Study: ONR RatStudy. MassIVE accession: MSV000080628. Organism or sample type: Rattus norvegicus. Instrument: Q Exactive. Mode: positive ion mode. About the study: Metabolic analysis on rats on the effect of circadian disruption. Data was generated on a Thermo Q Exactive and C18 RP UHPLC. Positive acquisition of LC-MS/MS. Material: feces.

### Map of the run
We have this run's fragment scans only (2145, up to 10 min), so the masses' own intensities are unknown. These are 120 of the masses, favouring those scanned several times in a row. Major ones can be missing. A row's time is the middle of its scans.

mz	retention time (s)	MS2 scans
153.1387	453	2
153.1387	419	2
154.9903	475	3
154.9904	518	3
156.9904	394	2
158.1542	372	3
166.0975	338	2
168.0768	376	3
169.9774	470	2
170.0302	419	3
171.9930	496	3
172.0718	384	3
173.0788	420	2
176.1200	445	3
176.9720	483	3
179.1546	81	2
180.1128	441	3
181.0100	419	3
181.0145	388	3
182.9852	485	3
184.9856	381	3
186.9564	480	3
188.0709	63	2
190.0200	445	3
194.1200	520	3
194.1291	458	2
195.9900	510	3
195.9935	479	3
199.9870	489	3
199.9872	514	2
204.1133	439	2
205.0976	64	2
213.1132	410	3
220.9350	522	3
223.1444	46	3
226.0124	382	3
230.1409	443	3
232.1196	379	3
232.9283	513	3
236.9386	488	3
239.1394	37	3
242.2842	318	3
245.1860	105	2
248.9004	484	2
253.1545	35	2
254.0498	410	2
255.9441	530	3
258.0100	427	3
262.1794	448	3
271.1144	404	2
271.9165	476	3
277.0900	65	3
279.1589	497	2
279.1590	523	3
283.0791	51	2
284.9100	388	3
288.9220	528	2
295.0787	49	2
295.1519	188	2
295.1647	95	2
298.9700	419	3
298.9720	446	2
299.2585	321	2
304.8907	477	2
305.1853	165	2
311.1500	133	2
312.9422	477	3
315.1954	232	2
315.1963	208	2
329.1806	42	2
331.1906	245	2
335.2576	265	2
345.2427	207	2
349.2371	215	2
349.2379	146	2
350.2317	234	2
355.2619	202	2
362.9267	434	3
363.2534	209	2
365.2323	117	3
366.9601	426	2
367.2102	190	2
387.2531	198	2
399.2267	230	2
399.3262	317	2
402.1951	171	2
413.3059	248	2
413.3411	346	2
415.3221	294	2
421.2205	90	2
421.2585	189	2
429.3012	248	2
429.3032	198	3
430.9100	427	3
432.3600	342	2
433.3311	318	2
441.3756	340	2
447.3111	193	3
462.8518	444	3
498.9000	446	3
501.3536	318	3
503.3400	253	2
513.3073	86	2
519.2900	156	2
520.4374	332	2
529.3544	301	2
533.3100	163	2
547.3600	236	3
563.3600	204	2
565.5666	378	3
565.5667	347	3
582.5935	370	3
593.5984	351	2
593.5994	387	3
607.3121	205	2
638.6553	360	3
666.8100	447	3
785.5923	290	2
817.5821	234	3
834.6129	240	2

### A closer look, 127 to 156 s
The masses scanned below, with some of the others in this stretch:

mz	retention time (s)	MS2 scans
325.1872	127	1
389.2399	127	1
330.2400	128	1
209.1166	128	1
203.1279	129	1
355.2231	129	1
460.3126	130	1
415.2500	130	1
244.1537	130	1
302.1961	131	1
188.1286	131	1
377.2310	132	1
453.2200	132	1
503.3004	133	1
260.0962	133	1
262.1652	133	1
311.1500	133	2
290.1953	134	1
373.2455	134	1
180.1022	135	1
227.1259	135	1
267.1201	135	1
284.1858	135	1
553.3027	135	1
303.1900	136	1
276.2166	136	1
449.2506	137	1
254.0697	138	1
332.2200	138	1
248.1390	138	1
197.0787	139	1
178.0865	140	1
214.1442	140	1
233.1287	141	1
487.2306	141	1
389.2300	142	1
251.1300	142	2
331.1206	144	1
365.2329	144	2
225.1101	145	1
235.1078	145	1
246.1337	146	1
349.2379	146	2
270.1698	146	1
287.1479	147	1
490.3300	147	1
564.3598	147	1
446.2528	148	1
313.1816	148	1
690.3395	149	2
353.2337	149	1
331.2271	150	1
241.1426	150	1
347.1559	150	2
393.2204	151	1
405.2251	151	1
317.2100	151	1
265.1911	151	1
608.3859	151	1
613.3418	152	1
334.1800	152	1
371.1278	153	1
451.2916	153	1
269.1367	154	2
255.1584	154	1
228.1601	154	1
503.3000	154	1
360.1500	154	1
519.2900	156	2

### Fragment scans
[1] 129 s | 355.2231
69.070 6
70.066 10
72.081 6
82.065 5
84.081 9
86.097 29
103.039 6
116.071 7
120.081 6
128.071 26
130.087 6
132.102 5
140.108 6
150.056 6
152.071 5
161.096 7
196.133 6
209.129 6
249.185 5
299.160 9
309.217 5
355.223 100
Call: Tentative composition C18H31N2O5+. Confidence 0.77.
Peak assignments: 355.223 = precursor; 309.217 = C17H29N2O3+ (CH2O2 lost); 299.160 = C14H23N2O5+ (C4H8 lost); 249.185 = C16H25O2+ (C2H6N2O3 lost); 209.129 = C11H17N2O2+ (C7H14O3 lost); 196.133 = C11H18NO2+ (C7H13NO3 lost); 161.096 = C11H13O+ (C7H18N2O4 lost); 152.071 = C8H10NO2+; 150.056 = C8H8NO2+; 140.108 = C8H14NO+; 132.102 = C6H14NO2+; 130.087 = C6H12NO2+; 128.071 = C6H10NO2+; 120.081 = C8H10N+; 116.071 = C5H10NO2+; 103.039 = C4H7O3+; 86.097 = C5H12N+; 84.081 = C5H10N+; 82.065 = C5H8N+; 72.081 = C4H10N+; 70.066 = C4H8N+; 69.070 = C5H9+

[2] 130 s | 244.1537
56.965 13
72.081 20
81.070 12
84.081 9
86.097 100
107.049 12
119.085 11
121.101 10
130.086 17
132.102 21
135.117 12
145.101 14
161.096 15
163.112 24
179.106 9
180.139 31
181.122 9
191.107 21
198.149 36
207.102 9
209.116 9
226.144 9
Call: Level 4: C12H22NO4+.
Peak assignments: 226.144 = C12H20NO3+ (H2O lost); 209.116 = C12H17O3+ (H2O + NH3 lost); 198.149 = C11H20NO2+ (CH2O2 lost); 191.107 = C12H15O2+ (2 H2O + NH3 lost); 181.122 = C11H17O2+ (CH5NO2 lost); 180.139 = C11H18NO+ (CH2O2 + H2O lost); 179.106 = C11H15O2+; 163.112 = C11H15O+; 161.096 = C11H13O+; 145.101 = C11H13+; 135.117 = C10H15+ (C2H7NO4 lost); 132.102 = C6H14NO2+ (C6H8O2 lost); 130.086 = C6H12NO2+ (C6H10O2 lost); 119.085 = C9H11+; 107.049 = C7H7O+; 86.097 = C5H12N+ (C7H10O4 lost); 84.081 = C5H10N+ (C7H12O4 lost); 81.070 = C6H9+ (C6H13NO4 lost); 72.081 = C4H10N+ (C8H12O4 lost)

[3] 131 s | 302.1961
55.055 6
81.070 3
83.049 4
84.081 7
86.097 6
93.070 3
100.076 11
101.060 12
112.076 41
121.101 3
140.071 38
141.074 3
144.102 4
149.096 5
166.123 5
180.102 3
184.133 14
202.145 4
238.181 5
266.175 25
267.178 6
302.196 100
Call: Ion C15H28NO5+, likely [M+H]+ of C15H27NO5; structure open. Confidence 0.90.
Peak assignments: 302.196 = precursor; 266.175 = C15H24NO3+ (2 H2O lost); 238.181 = C14H24NO2+ (CH2O2 + H2O lost); 202.145 = C10H20NO3+ (C5H8O2 lost); 184.133 = C10H18NO2+ (C5H10O3 lost); 166.123 = C10H16NO+ (C5H12O4 lost); 149.096 = C10H13O+; 144.102 = C7H14NO2+ (C8H14O3 lost); 140.071 = C7H10NO2+ (C8H18O3 lost); 112.076 = C6H10NO+ (C9H18O4 lost); 101.060 = C5H9O2+; 100.076 = C5H10NO+; 93.070 = C7H9+; 86.097 = C5H12N+; 84.081 = C5H10N+; 83.049 = C5H7O+; 81.070 = C6H9+; 55.055 = C4H7+

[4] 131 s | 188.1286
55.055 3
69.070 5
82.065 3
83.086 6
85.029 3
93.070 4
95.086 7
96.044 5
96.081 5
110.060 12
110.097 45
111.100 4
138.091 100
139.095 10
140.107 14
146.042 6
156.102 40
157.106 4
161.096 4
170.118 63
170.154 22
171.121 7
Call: Ion C9H18NO3+, likely [M+H]+ of C9H17NO3; structure open. Confidence 0.97.
Peak assignments: 170.118 = C9H16NO2+ (H2O lost); 156.102 = C8H14NO2+ (CH4O lost); 140.107 = C8H14NO+ (CH4O2 lost); 138.091 = C8H12NO+; 110.097 = C7H12N+ (C2H6O3 lost); 110.060 = C6H8NO+; 96.081 = C6H10N+ (C3H8O3 lost); 96.044 = C5H6NO+; 95.086 = C7H11+ (C2H7NO3 lost); 83.086 = C6H11+ (C3H7NO3 lost); 69.070 = C5H9+ (C4H9NO3 lost)

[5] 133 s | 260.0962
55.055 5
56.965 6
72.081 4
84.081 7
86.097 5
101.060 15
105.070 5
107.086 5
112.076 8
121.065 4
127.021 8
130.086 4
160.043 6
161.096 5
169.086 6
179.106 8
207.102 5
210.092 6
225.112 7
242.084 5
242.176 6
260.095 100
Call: Tentative formulas, best first: C11H18NO4S+, score 0.52. Under C11H18NO4S+: peaks explained: 242.084 C11H16NO3S+, 179.106 C11H15O2+, 169.086 C9H13O3+, 161.096 C11H13O+, 160.043 C6H10NO2S+, 130.086 C6H12NO2+, 127.021 C6H7OS+, 121.065 C8H9O+, 112.076 C6H10NO+, 107.086 C8H11+, 105.070 C8H9+, 101.060 C5H9O2+, 86.097 C5H12N+, 84.081 C5H10N+, 72.081 C4H10N+, 55.055 C4H7+.

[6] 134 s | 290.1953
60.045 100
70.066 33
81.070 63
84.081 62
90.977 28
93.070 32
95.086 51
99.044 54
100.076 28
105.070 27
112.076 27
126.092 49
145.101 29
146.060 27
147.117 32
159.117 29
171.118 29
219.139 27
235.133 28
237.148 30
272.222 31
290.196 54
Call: Tentative composition C14H28NO5+. This scan alone may not settle the call. Confidence 0.75.
Peak assignments: 290.196 = precursor; 237.148 = C14H21O3+ (2 H2O + NH3 lost); 219.139 = C14H19O2+; 171.118 = C13H15+; 159.117 = C12H15+; 147.117 = C11H15+; 146.060 = C9H8NO+; 145.101 = C11H13+; 126.092 = C7H12NO+ (C7H16O4 lost); 112.076 = C6H10NO+ (C8H18O4 lost); 105.070 = C8H9+; 100.076 = C5H10NO+ (C9H18O4 lost); 99.044 = C5H7O2+ (C9H21NO3 lost); 95.086 = C7H11+ (C7H17NO5 lost); 93.070 = C7H9+; 84.081 = C5H10N+; 81.070 = C6H9+; 70.066 = C4H8N+; 60.045 = C2H6NO+

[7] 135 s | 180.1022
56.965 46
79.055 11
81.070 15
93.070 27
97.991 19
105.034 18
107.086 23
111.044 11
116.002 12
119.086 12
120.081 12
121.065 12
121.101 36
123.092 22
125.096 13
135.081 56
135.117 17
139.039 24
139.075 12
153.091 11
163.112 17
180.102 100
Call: The ion is C10H14NO2+. Confidence 0.99.
Peak assignments: 180.102 = precursor; 153.091 = C9H13O2+ (HCN lost); 139.075 = C8H11O2+ (C2H3N lost); 135.081 = C9H11O+ (CH3NO lost); 125.096 = C8H13O+ (C2HNO lost); 121.065 = C8H9O+ (C2H5NO lost); 120.081 = C8H10N+ (C2H4O2 lost); 119.086 = C9H11+ (CH3NO2 lost); 111.044 = C6H7O2+ (C4H7N lost); 107.086 = C8H11+ (C2H3NO2 lost); 105.034 = C7H5O+ (C3H9NO lost); 93.070 = C7H9+ (C3H5NO2 lost); 81.070 = C6H9+ (C4H5NO2 lost); 79.055 = C6H7+ (C4H7NO2 lost)

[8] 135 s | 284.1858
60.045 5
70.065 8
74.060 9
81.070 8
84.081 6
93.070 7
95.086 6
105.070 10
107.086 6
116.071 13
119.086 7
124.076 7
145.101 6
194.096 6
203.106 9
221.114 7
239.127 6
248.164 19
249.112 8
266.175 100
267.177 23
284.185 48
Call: Appears at about the same time as scan 3, and together they fit one molecule, C15H27NO5, as [M+H]+ there and [M+H-H2O]+ here. The ion is then C15H26NO4+.
Peak assignments: 284.185 = precursor; 266.175 = C15H24NO3+ (H2O lost); 248.164 = C15H22NO2+ (2 H2O lost); 239.127 = C13H19O4+ (C2H7N lost); 203.106 = C13H15O2+; 145.101 = C11H13+; 124.076 = C7H10NO+ (C8H16O3 lost); 119.086 = C9H11+ (C6H15NO4 lost); 116.071 = C5H10NO2+ (C10H16O2 lost); 107.086 = C8H11+ (C7H15NO4 lost); 105.070 = C8H9+ (C7H17NO4 lost); 95.086 = C7H11+ (C8H15NO4 lost); 93.070 = C7H9+ (C8H17NO4 lost); 84.081 = C5H10N+; 81.070 = C6H9+; 74.060 = C3H8NO+; 70.065 = C4H8N+; 60.045 = C2H6NO+

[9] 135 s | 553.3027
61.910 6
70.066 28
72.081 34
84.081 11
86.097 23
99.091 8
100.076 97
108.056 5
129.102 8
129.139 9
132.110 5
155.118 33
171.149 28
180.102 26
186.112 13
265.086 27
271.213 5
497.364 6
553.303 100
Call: Small ions: 129.139 C7H17N2+, 99.091 C5H11N2+, 86.097 C5H12N+, 84.081 C5H10N+, 72.081 C4H10N+, 70.066 C4H8N+.

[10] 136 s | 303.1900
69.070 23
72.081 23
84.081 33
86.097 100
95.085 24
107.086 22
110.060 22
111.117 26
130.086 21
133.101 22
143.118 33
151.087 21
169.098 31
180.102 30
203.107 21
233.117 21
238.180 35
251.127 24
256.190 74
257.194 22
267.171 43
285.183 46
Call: Small ions: 133.101 C10H13+, 111.117 C8H15+, 107.086 C8H11+, 95.085 C7H11+, 86.097 C5H12N+, 84.081 C5H10N+, 72.081 C4H10N+, 69.070 C5H9+.

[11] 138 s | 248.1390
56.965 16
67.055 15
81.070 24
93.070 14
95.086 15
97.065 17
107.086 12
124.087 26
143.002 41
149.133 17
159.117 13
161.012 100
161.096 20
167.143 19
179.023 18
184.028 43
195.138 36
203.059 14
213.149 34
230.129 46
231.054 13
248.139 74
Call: Precursor loses H2O to 230.129. Small ions: 149.133 C11H17+, 107.086 C8H11+, 95.086 C7H11+, 93.070 C7H9+, 81.070 C6H9+, 67.055 C5H7+.

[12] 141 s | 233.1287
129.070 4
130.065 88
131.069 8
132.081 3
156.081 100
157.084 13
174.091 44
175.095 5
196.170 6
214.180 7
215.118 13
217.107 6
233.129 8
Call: [M+H]+ of C13H16N2O2; best candidate, uncertain: N-acetyl-l-tryptophanol, CC(=O)NC(CO)Cc1c[nH]c2ccccc12. Confidence 0.62. Class: Indoles and derivatives.
Peak assignments: 233.129 = precursor; 215.118 = C13H15N2O+ (H2O lost); 174.091 = C11H12NO+ (C2H5NO lost); 156.081 = C11H10N+ (C2H7NO2 lost); 130.065 = C9H8N+ (C4H9NO2 lost); 129.070 = C10H9+ (C3H8N2O2 lost)
Candidates for C13H16N2O2 [M+H]+, with the chance of each: N-acetyl-l-tryptophanol, CC(=O)NC(CO)Cc1c[nH]c2ccccc12 62%; not listed 38%

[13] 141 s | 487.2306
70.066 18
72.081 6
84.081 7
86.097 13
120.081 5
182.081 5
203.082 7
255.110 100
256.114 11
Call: Comes out with scan 12, and the two masses fit one molecule, C13H16N2O2, as [M+H]+ there and [2M+Na]+ here. [2M+Na]+ of C13H16N2O2; best candidate, uncertain: N-acetyl-l-tryptophanol, CC(=O)NC(CO)Cc1c[nH]c2ccccc12. This ion alone may not settle the call. Confidence 0.53.
Peak assignments: 203.082 = C11H11N2O2+; 182.081 = C9H12NO3+; 120.081 = C8H10N+; 86.097 = C5H12N+; 84.081 = C5H10N+; 72.081 = C4H10N+; 70.066 = C4H8N+

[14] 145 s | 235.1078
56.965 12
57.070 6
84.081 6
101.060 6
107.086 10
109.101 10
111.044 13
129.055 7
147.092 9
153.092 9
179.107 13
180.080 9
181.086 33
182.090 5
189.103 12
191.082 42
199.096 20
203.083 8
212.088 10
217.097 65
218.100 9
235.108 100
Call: The ion is C12H15N2O3+. Confidence 0.99.
Peak assignments: 235.108 = precursor; 217.097 = C12H13N2O2+ (H2O lost); 191.082 = C10H11N2O2+ (C2H4O lost); 189.103 = C11H13N2O+ (CH2O2 lost); 181.086 = C10H13O3+ (C2H2N2 lost); 179.107 = C11H15O2+ (CN2O lost); 153.092 = C9H13O2+ (C3H2N2O lost); 147.092 = C9H11N2+ (C3H4O3 lost); 129.055 = C6H9O3+ (C6H6N2 lost); 111.044 = C6H7O2+ (C6H8N2O lost); 109.101 = C8H13+ (C4H2N2O3 lost); 107.086 = C8H11+ (C4H4N2O3 lost); 101.060 = C5H9O2+ (C7H6N2O lost); 84.081 = C5H10N+ (C7H5NO3 lost); 57.070 = C4H9+ (C8H6N2O3 lost)

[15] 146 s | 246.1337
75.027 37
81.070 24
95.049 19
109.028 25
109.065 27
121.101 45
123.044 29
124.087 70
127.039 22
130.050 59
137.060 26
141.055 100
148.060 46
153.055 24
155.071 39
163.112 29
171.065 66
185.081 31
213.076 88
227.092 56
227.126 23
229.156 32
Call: Tentative composition C11H20NO5+. Confidence 0.63.
Peak assignments: 185.081 = C9H13O4+ (C2H7NO lost); 171.065 = C8H11O4+ (C3H9NO lost); 155.071 = C8H11O3+ (C3H9NO2 lost); 153.055 = C8H9O3+; 148.060 = C5H10NO4+ (C6H10O lost); 141.055 = C7H9O3+ (C4H11NO2 lost); 137.060 = C8H9O2+; 130.050 = C5H8NO3+ (C6H12O2 lost); 127.039 = C6H7O3+ (C5H13NO2 lost); 123.044 = C7H7O2+; 109.065 = C7H9O+ (C4H11NO4 lost); 109.028 = C6H5O2+; 95.049 = C6H7O+ (C5H13NO4 lost); 81.070 = C6H9+ (C5H11NO5 lost)

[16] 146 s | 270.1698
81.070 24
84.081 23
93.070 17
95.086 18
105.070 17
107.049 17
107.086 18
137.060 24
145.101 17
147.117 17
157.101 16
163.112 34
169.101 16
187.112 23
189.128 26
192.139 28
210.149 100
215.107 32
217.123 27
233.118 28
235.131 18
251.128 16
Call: The ion is C14H24NO4+. Confidence 0.90.
Peak assignments: 217.123 = C14H17O2+ (2 H2O + NH3 lost); 210.149 = C12H20NO2+ (C2H4O2 lost); 192.139 = C12H18NO+ (C2H6O3 lost); 189.128 = C13H17O+; 187.112 = C13H15O+; 169.101 = C13H13+; 163.112 = C11H15O+ (C3H9NO3 lost); 157.101 = C12H13+; 147.117 = C11H15+ (C3H9NO4 lost); 145.101 = C11H13+; 137.060 = C8H9O2+ (C6H15NO2 lost); 107.086 = C8H11+ (C6H13NO4 lost); 107.049 = C7H7O+ (C7H17NO3 lost); 105.070 = C8H9+ (C6H15NO4 lost); 95.086 = C7H11+ (C7H13NO4 lost); 93.070 = C7H9+ (C7H15NO4 lost); 84.081 = C5H10N+ (C9H14O4 lost); 81.070 = C6H9+ (C8H15NO4 lost)
Candidates for C14H23NO4 [M+H]+, with the chance of each: Tetranor-5-NO2-CLA, CCCCCCC=CC=C(CCCC(=O)O)[N+](=O)[O-] 6%; Tetranor-8-NO2-CLA, CCCCCCC(=CC=CCCCC(=O)O)[N+](=O)[O-] 5%; not listed 89%

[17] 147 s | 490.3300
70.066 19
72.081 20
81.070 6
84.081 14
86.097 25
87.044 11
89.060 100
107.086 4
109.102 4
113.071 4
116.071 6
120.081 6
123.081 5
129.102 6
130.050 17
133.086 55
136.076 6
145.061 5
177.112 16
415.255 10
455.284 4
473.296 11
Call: Small ions: 130.050 C5H8NO3+, 123.081 C8H11O+, 120.081 C8H10N+, 116.071 C5H10NO2+, 89.060 C4H9O2+, 87.044 C4H7O2+, 86.097 C5H12N+, 84.081 C5H10N+, 81.070 C6H9+, 72.081 C4H10N+, 70.066 C4H8N+.

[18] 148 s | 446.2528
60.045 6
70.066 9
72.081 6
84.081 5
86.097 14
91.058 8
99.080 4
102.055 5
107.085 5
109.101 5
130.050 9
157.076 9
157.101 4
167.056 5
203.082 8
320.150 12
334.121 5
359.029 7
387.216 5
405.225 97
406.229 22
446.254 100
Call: Tentative composition C23H37NNaO6+. This ion alone may not settle the call. Confidence 0.57.
Peak assignments: 446.254 = precursor; 320.150 = C17H22NO5+; 167.056 = C5H11O6+; 157.101 = C12H13+; 130.050 = C5H8NO3+; 109.101 = C8H13+; 107.085 = C8H11+; 102.055 = C4H8NO2+; 99.080 = C6H11O+; 86.097 = C5H12N+; 84.081 = C5H10N+; 72.081 = C4H10N+; 70.066 = C4H8N+; 60.045 = C2H6NO+

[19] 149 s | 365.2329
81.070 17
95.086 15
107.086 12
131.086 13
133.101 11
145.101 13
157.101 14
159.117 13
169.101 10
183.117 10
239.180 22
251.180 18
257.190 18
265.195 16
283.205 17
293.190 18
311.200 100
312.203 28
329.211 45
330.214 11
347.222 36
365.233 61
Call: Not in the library, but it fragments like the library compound (CC(CCC(=O)O)C1CCC2C3C(=O)C(O)C4CC(O)CCC4(C)C3CCC12C) offset by -42.0470 = -C3H6. Formula C21H32O5, [M+H]+. The link is tentative.
Peak assignments: 365.233 = precursor; 347.222 = C21H31O4+ (H2O lost); 329.211 = C21H29O3+ (2 H2O lost); 311.200 = C21H27O2+ (3 H2O lost); 293.190 = C21H25O+; 265.195 = C20H25+; 251.180 = C19H23+; 239.180 = C18H23+; 183.117 = C14H15+; 169.101 = C13H13+; 159.117 = C12H15+; 157.101 = C12H13+; 145.101 = C11H13+; 133.101 = C10H13+; 131.086 = C10H11+; 107.086 = C8H11+; 95.086 = C7H11+; 81.070 = C6H9+

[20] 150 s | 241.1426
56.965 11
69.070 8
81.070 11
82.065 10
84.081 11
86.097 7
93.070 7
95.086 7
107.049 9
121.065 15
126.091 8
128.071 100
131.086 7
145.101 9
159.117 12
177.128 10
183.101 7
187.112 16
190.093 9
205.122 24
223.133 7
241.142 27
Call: Precursor loses 2 H2O to 205.122, 3 H2O to 187.112. Small ions: 121.065 C8H9O+, 95.086 C7H11+, 93.070 C7H9+, 86.097 C5H12N+, 84.081 C5H10N+, 82.065 C5H8N+, 81.070 C6H9+, 69.070 C5H9+.

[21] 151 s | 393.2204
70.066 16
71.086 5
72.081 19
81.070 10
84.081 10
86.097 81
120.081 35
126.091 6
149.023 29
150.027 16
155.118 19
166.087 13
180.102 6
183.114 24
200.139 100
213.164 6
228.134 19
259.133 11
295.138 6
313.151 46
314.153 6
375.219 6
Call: Small ions: 120.081 C8H10N+, 86.097 C5H12N+, 84.081 C5H10N+, 81.070 C6H9+, 72.081 C4H10N+, 71.086 C5H11+, 70.066 C4H8N+.

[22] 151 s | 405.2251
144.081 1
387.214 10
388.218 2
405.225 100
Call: Tentative composition C21H34NaO6+. Confidence 0.81.
Peak assignments: 405.225 = precursor; 387.214 = C21H32NaO5+ (H2O lost)
Candidates for C21H34O6 [M+Na]+, with the chance of each: Bicycloalternarene B, CC(=CCCC(C)(O)C1CC2=C(CCC(O)C2=O)O1)CCC(O)C(C)(C)O 8%; COCCCCCC(O)C=CC1C(O)CC(=O)C1CC=CCCCC(=O)O 4%; not listed 88%

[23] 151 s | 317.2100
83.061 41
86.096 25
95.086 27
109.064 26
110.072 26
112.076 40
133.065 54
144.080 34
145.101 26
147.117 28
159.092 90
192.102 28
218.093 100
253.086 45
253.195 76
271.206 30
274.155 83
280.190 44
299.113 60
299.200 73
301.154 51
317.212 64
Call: Precursor loses H2O to 299.200, CH2O2 to 271.206, CH2O2 + H2O to 253.195. Small ions: 147.117 C11H15+, 145.101 C11H13+, 95.086 C7H11+, 86.096 C5H12N+, 83.061 C4H7N2+.

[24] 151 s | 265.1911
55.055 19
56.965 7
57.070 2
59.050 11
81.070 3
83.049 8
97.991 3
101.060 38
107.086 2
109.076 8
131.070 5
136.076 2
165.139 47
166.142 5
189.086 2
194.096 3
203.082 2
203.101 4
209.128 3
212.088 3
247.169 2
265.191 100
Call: Small ions: 165.139 C10H17N2+, 109.076 C6H9N2+, 81.070 C6H9+, 59.050 C3H7O+, 55.055 C4H7+. Tentative formulas, best first: C15H25N2O2+, score 0.42.

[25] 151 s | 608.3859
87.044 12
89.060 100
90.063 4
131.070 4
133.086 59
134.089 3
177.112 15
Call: C26H54O14, [M+NH4]+: HO-PEG13-OH or an isomer (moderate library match). OCCOCCOCCOCCOCCOCCOCCOCCOCCOCCOCCOCCOCCO.
Peak assignments: 177.112 = C8H17O4+; 133.086 = C6H13O3+; 89.060 = C4H9O2+; 87.044 = C4H7O2+

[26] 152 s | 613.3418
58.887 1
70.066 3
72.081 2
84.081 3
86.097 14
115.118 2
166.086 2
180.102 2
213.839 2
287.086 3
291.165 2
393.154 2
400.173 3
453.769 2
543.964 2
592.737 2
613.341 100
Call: Comes out with scan 25, and the two masses fit one molecule, C26H54O14, as [M+NH4]+ there and [M+Na]+ here. Without that clue: Small ions: 86.097 C5H12N+, 84.081 C5H10N+, 72.081 C4H10N+, 70.066 C4H8N+.

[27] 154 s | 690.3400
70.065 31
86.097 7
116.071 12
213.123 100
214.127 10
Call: The ion is C30H52N5O11S+. Confidence 0.91.
Peak assignments: 213.123 = C10H17N2O3+; 116.071 = C5H10NO2+; 86.097 = C5H12N+; 70.065 = C4H8N+

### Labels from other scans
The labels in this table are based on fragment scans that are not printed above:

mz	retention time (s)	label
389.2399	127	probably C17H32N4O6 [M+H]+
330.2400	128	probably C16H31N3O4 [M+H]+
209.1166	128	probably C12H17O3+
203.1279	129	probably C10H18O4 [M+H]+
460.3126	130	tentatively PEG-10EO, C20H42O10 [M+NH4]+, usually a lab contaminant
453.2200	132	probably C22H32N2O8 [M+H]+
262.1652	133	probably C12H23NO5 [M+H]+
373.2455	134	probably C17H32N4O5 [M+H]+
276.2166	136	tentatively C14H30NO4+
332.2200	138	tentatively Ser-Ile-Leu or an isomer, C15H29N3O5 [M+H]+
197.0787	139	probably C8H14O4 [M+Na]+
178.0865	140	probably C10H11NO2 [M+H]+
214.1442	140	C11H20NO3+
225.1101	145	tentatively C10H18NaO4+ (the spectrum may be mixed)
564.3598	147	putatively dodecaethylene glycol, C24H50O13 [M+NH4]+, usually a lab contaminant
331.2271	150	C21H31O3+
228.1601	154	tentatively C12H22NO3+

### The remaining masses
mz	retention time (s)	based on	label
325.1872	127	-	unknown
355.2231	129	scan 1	tentatively C18H31N2O5+
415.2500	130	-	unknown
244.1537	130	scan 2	C12H22NO4+
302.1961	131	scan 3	probably C15H27NO5 [M+H]+
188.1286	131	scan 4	probably C9H17NO3 [M+H]+
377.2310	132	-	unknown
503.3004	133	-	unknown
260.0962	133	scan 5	unknown
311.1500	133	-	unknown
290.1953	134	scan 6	tentatively C14H28NO5+
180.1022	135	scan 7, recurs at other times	C10H14NO2+ (perhaps background, or a peak's tail)
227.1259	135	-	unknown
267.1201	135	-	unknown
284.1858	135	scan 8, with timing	probably [M+H-H2O]+ of the molecule that gives 302.1961 (C15H27NO5)
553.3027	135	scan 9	unknown
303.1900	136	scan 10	unknown
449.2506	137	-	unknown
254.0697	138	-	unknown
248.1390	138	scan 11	unknown
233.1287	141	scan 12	tentatively N-acetyl-l-tryptophanol, C13H16N2O2 [M+H]+
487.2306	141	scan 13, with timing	probably [2M+Na]+ of the molecule that gives 233.1287 (tentatively N-acetyl-l-tryptophanol)
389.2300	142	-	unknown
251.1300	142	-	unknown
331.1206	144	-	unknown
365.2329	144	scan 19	probably C21H32O5 [M+H]+
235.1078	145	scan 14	C12H15N2O3+
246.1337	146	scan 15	tentatively C11H20NO5+
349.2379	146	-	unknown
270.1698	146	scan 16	C14H24NO4+
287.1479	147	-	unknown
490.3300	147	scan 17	unknown
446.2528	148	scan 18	tentatively C23H37NNaO6+
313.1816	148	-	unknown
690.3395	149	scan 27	C30H52N5O11S+
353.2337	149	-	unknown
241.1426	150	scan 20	unknown
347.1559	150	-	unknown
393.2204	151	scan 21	unknown
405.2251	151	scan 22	tentatively C21H34NaO6+
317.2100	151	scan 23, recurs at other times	unknown (perhaps background, or a peak's tail)
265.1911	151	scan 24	unknown
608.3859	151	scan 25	tentatively HO-PEG13-OH or an isomer, C26H54O14 [M+NH4]+, usually a lab contaminant
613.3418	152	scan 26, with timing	probably [M+Na]+ of the molecule that gives 608.3859 (tentatively HO-PEG13-OH or an isomer), usually a lab contaminant
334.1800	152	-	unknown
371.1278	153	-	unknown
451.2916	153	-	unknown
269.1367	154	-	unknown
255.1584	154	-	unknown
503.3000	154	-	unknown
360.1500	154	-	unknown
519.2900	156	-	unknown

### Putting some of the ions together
- At 131 s, 2 masses probably come from one molecule, C15H27NO5: 302.1961 [M+H]+ and 284.1858 [M+H-H2O]+.
- At 141 s, 2 masses probably come from one molecule, tentatively N-acetyl-l-tryptophanol (C13H16N2O2): 233.1287 [M+H]+ and 487.2306 [2M+Na]+.
- At 151 s, 2 masses probably come from one molecule, tentatively HO-PEG13-OH or an isomer (C26H54O14), usually a lab contaminant: 608.3859 [M+NH4]+ and 613.3418 [M+Na]+.